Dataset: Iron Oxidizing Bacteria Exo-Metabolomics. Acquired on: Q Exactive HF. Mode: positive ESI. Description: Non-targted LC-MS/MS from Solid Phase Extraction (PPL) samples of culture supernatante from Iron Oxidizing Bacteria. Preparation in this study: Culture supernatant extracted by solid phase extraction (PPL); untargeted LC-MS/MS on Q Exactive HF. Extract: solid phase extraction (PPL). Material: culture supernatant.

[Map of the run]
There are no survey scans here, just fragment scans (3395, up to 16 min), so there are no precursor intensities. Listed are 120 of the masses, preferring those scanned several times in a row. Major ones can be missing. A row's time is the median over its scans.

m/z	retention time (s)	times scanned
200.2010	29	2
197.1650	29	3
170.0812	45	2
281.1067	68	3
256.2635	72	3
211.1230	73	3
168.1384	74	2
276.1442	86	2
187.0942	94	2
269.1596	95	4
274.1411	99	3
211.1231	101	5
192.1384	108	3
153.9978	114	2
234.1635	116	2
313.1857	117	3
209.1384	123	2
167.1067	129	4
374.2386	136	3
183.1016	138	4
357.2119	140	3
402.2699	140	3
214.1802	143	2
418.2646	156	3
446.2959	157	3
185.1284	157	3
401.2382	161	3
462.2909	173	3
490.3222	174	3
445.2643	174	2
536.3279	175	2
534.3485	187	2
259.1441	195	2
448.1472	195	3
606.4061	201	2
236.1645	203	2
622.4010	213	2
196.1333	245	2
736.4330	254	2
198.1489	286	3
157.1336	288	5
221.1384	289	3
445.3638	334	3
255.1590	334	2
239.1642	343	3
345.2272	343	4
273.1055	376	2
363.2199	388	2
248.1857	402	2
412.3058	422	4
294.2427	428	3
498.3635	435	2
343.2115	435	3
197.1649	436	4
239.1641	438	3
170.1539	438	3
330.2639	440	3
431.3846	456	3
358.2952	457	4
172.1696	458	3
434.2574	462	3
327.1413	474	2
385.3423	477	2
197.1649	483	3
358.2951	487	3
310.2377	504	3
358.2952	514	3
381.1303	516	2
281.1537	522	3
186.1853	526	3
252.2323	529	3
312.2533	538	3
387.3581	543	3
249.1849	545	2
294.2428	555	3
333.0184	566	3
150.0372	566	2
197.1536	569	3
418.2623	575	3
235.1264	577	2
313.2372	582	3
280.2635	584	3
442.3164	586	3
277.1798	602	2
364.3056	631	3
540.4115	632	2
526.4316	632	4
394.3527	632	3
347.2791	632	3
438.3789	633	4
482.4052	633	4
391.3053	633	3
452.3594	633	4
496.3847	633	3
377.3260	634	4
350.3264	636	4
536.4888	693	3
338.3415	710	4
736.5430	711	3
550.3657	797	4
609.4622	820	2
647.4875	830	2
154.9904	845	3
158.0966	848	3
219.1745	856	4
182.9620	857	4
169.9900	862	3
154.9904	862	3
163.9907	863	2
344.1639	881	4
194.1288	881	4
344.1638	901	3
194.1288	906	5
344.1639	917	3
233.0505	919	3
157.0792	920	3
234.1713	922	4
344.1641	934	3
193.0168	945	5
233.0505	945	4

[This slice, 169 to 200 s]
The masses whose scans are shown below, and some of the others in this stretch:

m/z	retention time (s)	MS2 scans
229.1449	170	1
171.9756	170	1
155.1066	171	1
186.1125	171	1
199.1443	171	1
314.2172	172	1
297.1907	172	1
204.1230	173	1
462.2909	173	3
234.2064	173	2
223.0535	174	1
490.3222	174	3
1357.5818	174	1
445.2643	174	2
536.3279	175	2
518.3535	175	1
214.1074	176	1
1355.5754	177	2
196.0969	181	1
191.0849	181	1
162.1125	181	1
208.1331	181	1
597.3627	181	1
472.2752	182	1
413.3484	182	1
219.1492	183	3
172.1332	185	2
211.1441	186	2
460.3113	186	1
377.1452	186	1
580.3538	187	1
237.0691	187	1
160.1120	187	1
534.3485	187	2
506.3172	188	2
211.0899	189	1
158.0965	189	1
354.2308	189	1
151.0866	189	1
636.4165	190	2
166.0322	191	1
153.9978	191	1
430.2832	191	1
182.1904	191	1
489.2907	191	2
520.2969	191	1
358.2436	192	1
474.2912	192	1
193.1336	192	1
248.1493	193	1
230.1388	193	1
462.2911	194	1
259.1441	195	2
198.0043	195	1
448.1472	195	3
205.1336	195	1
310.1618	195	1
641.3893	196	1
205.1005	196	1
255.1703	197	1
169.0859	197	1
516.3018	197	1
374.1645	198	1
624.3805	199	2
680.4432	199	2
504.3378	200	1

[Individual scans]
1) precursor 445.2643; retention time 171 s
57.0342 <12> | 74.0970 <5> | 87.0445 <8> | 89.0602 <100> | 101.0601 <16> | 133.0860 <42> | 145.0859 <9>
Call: Assigned ions: 133.0860 C6H13O3+, 89.0602 C4H9O2+. C19H41O11+; most likely C19H40O11 as [M+H]+. No structure assigned.

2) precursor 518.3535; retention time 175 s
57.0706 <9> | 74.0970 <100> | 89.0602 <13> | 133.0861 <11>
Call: Fragments with one fitting formula: 133.0861 C6H13O3+, 89.0602 C4H9O2+, 74.0970 C4H12N+. No formula scored well. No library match.

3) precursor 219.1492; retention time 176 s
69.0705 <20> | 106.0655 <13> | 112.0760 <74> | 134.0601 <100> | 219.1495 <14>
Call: Assigned ions: 134.0601 C8H8NO+, 112.0760 C6H10NO+, 106.0655 C7H8N+, 69.0705 C5H9+. C13H19N2O+; most likely C13H18N2O as [M+H]+. No structure assigned.
Chance of each structure for C13H18N2O [M+H]+: N-methyl-N-phenylpiperidine-1-carboxamide, CN(C(=O)N1CCCCC1)c1ccccc1: 0.17; not listed: 0.83

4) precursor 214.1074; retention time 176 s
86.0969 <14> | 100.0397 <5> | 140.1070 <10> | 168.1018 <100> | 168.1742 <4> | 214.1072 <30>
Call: Fragment formulas: 168.1018 C9H14NO2+, 86.0969 C5H12N+. The ion is C10H16NO4+.

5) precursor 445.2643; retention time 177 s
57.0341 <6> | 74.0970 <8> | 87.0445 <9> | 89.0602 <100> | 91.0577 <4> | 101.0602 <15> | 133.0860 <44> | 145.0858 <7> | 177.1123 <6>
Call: Assigned product ions: 133.0860 C6H13O3+, 89.0602 C4H9O2+. C19H41O11+; most likely C19H40O11 as [M+H]+. No structure assigned.

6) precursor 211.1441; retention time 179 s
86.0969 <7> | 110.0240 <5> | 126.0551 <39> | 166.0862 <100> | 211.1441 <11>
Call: Fragment formulas: 166.0862 C9H12NO2+, 126.0551 C6H8NO2+. The ion is C11H19N2O2+.

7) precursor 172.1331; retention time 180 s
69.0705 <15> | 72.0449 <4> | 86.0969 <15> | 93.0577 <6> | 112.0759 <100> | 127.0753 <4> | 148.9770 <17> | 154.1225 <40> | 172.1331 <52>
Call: Losses from the precursor: H2O to 154.1225. Assigned ions: 154.1225 C9H16NO+, 127.0753 C7H11O2+, 112.0759 C6H10NO+, 86.0969 C5H12N+, 72.0449 C3H6NO+, 69.0705 C5H9+. C9H18NO2+; most likely C9H17NO2 as [M+H]+. No structure assigned.

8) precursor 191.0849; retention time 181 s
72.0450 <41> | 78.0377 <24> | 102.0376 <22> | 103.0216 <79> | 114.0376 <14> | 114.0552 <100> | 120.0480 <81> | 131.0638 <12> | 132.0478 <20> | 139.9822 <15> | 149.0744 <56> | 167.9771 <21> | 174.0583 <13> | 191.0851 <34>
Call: Assigned ions: 149.0744 C5H13N2OS+, 120.0480 C4H10NOS+, 114.0552 C5H8NO2+, 103.0216 C4H7OS+, 78.0377 C2H8NS+, 72.0450 C3H6NO+. The ion is C7H15N2O2S+.

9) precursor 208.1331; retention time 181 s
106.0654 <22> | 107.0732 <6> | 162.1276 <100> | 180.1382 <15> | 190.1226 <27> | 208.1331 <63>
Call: Assigned ions: 190.1226 C12H16NO+, 180.1382 C11H18NO+, 162.1276 C11H16N+, 106.0654 C7H8N+. The ion is C12H18NO2+.

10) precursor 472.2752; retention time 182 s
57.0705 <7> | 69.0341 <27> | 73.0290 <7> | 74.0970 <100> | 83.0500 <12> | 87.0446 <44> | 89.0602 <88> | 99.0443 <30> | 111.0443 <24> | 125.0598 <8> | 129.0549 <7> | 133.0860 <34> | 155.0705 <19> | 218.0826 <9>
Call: Assigned ions: 133.0860 C6H13O3+, 99.0443 C5H7O2+, 89.0602 C4H9O2+, 87.0446 C4H7O2+. The ion is C20H42NO11+.

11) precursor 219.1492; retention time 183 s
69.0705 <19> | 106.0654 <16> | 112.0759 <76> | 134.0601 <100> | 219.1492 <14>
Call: Fragment formulas: 134.0601 C8H8NO+, 112.0759 C6H10NO+, 69.0705 C5H9+. C13H19N2O+; most likely C13H18N2O as [M+H]+. No structure assigned.
Chance of each structure for C13H18N2O [M+H]+: N-methyl-N-phenylpiperidine-1-carboxamide, CN(C(=O)N1CCCCC1)c1ccccc1: 0.17; not listed: 0.83

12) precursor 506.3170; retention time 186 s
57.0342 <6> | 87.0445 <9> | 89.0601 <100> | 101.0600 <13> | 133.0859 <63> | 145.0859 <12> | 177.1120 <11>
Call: Fragments: 145.0859 C7H13O3+, 133.0859 C6H13O3+, 101.0600 C5H9O2+, 89.0601 C4H9O2+. C21H48NO12+; most likely C21H44O12 as [M+NH4]+. No structure assigned.
Chance of each structure for C21H44O12 [M+NH4]+: OCCOCCOCCOCCOCCOCC(O)COCCOCCOCCOCCO (in silico): 0.06; OCCOCCOCCOCCOCCOCCOCC(O)COCCOCCOCCO (in silico): 0.06; not listed: 0.88

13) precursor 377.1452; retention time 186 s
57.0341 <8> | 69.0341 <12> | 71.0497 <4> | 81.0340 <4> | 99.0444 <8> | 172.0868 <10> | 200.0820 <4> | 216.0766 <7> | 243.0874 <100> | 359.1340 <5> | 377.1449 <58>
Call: Assigned product ions: 172.0868 C10H10N3+, 99.0444 C5H7O2+, 69.0341 C4H5O+, 57.0341 C3H5O+. [M+H]+ of Riboflavin (C17H20N4O6); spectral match. C(O)(CO)C(O)C(O)Cn1c2nc(=O)[nH]c(=O)c-2nc2cc(C)c(C)cc21

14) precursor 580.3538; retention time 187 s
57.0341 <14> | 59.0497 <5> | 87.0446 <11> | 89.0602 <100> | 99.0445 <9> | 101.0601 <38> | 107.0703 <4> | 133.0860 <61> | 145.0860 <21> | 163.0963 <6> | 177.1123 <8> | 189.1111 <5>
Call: Assigned product ions: 145.0860 C7H13O3+, 133.0860 C6H13O3+, 101.0601 C5H9O2+, 89.0602 C4H9O2+. C24H54NO14+; most likely C24H50O14 as [M+NH4]+. No structure assigned.
Chance of each structure for C24H50O14 [M+NH4]+: OCCOCCOCCOCCOCC(O)COCCOCC(O)COCCOCCOCCOCCO (in silico): 0.12; not listed: 0.88

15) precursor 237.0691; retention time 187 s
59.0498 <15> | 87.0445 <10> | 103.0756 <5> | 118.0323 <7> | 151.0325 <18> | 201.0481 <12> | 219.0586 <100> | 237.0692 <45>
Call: Fragment formulas: 219.0586 C11H11N2OS+, 201.0481 C11H9N2S+, 151.0325 C7H7N2S+, 118.0323 C4H8NOS+, 87.0445 C4H7O2+, 59.0498 C3H7O+. C11H13N2O2S+; most likely C11H12N2O2S as [M+H]+. No structure assigned.
Chance of each structure for C11H12N2O2S [M+H]+: 4-(1,3-benzothiazol-2-ylamino)butanoic acid, O=C(O)CCCNc1nc2ccccc2s1: 0.17; not listed: 0.83

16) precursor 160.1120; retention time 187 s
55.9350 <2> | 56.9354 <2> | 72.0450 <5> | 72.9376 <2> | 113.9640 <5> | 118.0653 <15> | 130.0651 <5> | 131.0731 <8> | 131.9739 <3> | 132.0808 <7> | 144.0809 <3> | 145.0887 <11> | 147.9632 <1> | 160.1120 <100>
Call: Peaks explained: 144.0809 C10H10N+, 132.0808 C9H10N+, 130.0651 C9H8N+, 118.0653 C8H8N+. The ion is C11H14N+.

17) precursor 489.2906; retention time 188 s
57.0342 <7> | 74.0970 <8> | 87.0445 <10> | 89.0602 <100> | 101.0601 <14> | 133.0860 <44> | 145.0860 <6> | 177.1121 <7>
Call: Elutes with scan 12, and together they fit one molecule, C21H44O12, as [M+NH4]+ there and [M+H]+ here. So this ion is probably C21H45O12+.

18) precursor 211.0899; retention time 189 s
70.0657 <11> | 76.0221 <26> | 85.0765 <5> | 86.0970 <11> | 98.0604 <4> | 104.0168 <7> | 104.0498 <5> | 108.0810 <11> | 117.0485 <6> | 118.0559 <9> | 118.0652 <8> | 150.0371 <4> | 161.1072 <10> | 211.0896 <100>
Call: Fragments: 108.0810 C7H10N+, 86.0970 C5H12N+, 76.0221 C2H6NS+, 70.0657 C4H8N+. The ion is C10H15N2OS+.

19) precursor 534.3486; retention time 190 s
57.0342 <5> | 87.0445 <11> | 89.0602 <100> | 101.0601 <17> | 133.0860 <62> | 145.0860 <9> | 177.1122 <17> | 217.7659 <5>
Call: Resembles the [M+NH4]+ spectrum of undecaethylene glycol (OCCOCCOCCOCCOCCOCCOCCOCCOCCOCCOCCO, m/z 520.3328); the precursor differs by +CH2. So [M+NH4]+ of C23H48O12. Likely change: one more CH2 (methylated form or homolog). Treat the relationship as a lead only.

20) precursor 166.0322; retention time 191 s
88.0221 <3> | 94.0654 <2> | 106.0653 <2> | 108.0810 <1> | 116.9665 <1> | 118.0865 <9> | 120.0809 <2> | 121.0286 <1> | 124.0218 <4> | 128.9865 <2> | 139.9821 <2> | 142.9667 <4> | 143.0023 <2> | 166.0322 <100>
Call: Losses from the precursor: C2H2O to 124.0218. Fragments with one fitting formula: 106.0653 C7H8N+, 94.0654 C6H8N+. No formula scored well. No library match.

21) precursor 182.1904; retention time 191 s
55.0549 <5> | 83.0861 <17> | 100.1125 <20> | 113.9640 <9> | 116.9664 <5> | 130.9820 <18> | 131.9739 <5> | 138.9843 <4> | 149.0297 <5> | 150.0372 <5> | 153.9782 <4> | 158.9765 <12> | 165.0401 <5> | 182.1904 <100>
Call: Fragment formulas: 100.1125 C6H14N+, 83.0861 C6H11+. The ion is C12H24N+.

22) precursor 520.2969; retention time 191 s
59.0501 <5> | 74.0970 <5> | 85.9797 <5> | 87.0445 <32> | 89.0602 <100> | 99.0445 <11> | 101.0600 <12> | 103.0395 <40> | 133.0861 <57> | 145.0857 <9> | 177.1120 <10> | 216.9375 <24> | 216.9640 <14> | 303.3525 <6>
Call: C21H46NO13+; most likely C21H42O13 as [M+NH4]+. No structure assigned.

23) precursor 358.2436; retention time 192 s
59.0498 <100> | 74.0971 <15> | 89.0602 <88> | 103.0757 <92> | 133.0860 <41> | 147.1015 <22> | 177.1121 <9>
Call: Likely COCCOCCOCCOCCOCCOCCOCCO (C15H32O8, [M+NH4]+). Likely class: Organooxygen compounds.
Chance of each structure for C15H32O8 [M+NH4]+: COCCOCCOCCOCCOCCOCCOCCO: 0.78; not listed: 0.22

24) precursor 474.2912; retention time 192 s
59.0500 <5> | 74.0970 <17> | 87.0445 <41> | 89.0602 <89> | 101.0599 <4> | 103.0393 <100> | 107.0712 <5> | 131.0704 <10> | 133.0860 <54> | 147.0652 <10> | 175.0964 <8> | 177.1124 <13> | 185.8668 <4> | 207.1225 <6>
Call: Assigned ions: 133.0860 C6H13O3+, 103.0393 C4H7O3+, 89.0602 C4H9O2+. C20H44NO11+; most likely C20H40O11 as [M+NH4]+. No structure assigned.
Chance of each structure for C20H40O11 [M+NH4]+: CCOC(=O)COCCOCCOCCOCCOCCOCCOCCOCCO (in silico): 0.19; not listed: 0.81

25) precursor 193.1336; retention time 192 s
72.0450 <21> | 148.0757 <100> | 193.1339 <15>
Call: Losses from the precursor: C2H7N to 148.0757. Assigned ions: 148.0757 C9H10NO+, 72.0450 C3H6NO+. C11H17N2O+; most likely C11H16N2O as [M+H]+. No structure assigned.

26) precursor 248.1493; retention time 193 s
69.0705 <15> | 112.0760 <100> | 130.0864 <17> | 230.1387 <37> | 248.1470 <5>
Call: C11H22NO5+; most likely C11H21NO5 as [M+H]+. No structure assigned.
Chance of each structure for C11H21NO5 [M+H]+: O=C(OCC(CO)(CO)CO)N1CCCCC1 (in silico): 0.13; not listed: 0.87

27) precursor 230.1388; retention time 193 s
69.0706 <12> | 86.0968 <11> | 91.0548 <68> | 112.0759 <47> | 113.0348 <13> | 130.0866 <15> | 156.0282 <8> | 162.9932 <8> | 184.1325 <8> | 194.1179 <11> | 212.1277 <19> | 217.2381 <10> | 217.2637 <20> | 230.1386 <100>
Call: Assigned product ions: 112.0759 C6H10NO+, 91.0548 C7H7+. The ion is C11H20NO4+.

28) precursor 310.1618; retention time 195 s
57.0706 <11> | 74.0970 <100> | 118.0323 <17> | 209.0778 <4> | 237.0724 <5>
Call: Fragments with one fitting formula: 74.0970 C4H12N+. Candidate ion formulas, none certain: C20H24NS+, score 0.11. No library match.

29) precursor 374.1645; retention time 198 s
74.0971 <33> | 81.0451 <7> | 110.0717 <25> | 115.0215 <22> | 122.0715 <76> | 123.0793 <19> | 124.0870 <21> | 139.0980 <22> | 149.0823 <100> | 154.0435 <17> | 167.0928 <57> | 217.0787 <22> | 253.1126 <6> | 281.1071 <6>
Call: Fragments with one fitting formula: 167.0928 C7H11N4O+, 149.0823 C7H9N4+, 122.0715 C6H8N3+, 110.0717 C5H8N3+, 74.0971 C4H12N+. Candidate ion formulas, none certain: C18H24N5O2S+, score 0.41. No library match.

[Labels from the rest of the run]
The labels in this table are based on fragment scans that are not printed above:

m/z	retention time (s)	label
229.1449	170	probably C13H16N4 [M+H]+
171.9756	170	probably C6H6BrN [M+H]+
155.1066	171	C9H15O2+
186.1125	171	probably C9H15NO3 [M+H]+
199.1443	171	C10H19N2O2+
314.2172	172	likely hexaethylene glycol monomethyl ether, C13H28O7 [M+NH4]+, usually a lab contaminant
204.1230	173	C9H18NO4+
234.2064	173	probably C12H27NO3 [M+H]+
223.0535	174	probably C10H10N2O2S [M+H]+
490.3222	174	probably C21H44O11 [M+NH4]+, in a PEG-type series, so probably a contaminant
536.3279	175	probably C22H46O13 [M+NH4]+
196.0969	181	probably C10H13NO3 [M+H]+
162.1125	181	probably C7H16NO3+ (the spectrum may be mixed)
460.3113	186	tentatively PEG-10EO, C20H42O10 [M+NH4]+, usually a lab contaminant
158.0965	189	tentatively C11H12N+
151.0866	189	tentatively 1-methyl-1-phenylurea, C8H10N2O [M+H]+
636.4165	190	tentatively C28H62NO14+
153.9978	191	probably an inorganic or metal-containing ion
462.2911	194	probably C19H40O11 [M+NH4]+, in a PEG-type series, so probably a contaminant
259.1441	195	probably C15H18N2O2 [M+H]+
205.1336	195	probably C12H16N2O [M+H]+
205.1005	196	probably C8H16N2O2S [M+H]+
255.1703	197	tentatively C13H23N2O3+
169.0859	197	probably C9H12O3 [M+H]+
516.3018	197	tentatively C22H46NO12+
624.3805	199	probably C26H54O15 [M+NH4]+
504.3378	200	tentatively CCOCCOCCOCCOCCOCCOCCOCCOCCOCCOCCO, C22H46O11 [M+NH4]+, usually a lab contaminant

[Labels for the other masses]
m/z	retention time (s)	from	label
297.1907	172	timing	probably [M+H]+ of the molecule that gives 314.2172 (likely hexaethylene glycol monomethyl ether), usually a lab contaminant
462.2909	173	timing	probably [M+NH4]+ of the molecule that gives 445.2643 (C19H40O11), in a PEG-type series, so probably a contaminant
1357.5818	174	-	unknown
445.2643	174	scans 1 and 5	probably C19H40O11 [M+H]+, in a PEG-type series, so probably a contaminant
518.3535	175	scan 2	unknown
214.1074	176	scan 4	C10H16NO4+
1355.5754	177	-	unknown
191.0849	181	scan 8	C7H15N2O2S+
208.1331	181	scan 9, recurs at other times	C12H18NO2+ (perhaps background, or a peak's tail)
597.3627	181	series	probably an ethoxylated polymer, one of a series with steps of C2H4O
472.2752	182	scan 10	C20H42NO11+
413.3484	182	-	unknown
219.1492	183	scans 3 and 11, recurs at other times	probably C13H18N2O [M+H]+ (perhaps background, or a peak's tail)
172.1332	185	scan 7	probably C9H17NO2 [M+H]+
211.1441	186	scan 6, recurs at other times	C11H19N2O2+ (perhaps background, or a peak's tail)
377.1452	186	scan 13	putatively Riboflavin, C17H20N4O6 [M+H]+
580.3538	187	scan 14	probably C24H50O14 [M+NH4]+
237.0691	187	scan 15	probably C11H12N2O2S [M+H]+
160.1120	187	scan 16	C11H14N+
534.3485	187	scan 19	probably C23H48O12 [M+NH4]+, in a PEG-type series, so probably a contaminant
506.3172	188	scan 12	probably C21H44O12 [M+NH4]+, in a PEG-type series, so probably a contaminant
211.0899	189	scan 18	C10H15N2OS+
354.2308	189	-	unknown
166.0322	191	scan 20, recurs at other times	unknown (perhaps background, or a peak's tail)
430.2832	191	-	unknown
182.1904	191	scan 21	probably C12H24N+
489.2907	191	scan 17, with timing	probably [M+H]+ of the molecule that gives 506.3172 (C21H44O12), in a PEG-type series, so probably a contaminant
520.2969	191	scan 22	probably C21H42O13 [M+NH4]+
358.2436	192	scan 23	likely COCCOCCOCCOCCOCCOCCOCCO, C15H32O8 [M+NH4]+, usually a lab contaminant
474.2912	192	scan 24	probably C20H40O11 [M+NH4]+
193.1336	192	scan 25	probably C11H16N2O [M+H]+
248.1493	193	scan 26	probably C11H21NO5 [M+H]+
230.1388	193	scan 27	C11H20NO4+
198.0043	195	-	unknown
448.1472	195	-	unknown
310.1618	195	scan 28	unknown
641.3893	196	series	probably an ethoxylated polymer, one of a series with steps of C2H4O
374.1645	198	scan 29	unknown
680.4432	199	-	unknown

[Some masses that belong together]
- At 172 s, 2 masses probably come from one molecule, likely hexaethylene glycol monomethyl ether (C13H28O7), usually a lab contaminant: 314.2172 [M+NH4]+ and 297.1907 [M+H]+.
- At 174 s, 2 masses probably come from one molecule, C19H40O11, in a PEG-type series, so probably a contaminant: 445.2643 [M+H]+ and 462.2909 [M+NH4]+.
- At 188 s, 2 masses probably come from one molecule, C21H44O12, in a PEG-type series, so probably a contaminant: 506.3172 [M+NH4]+ and 489.2907 [M+H]+.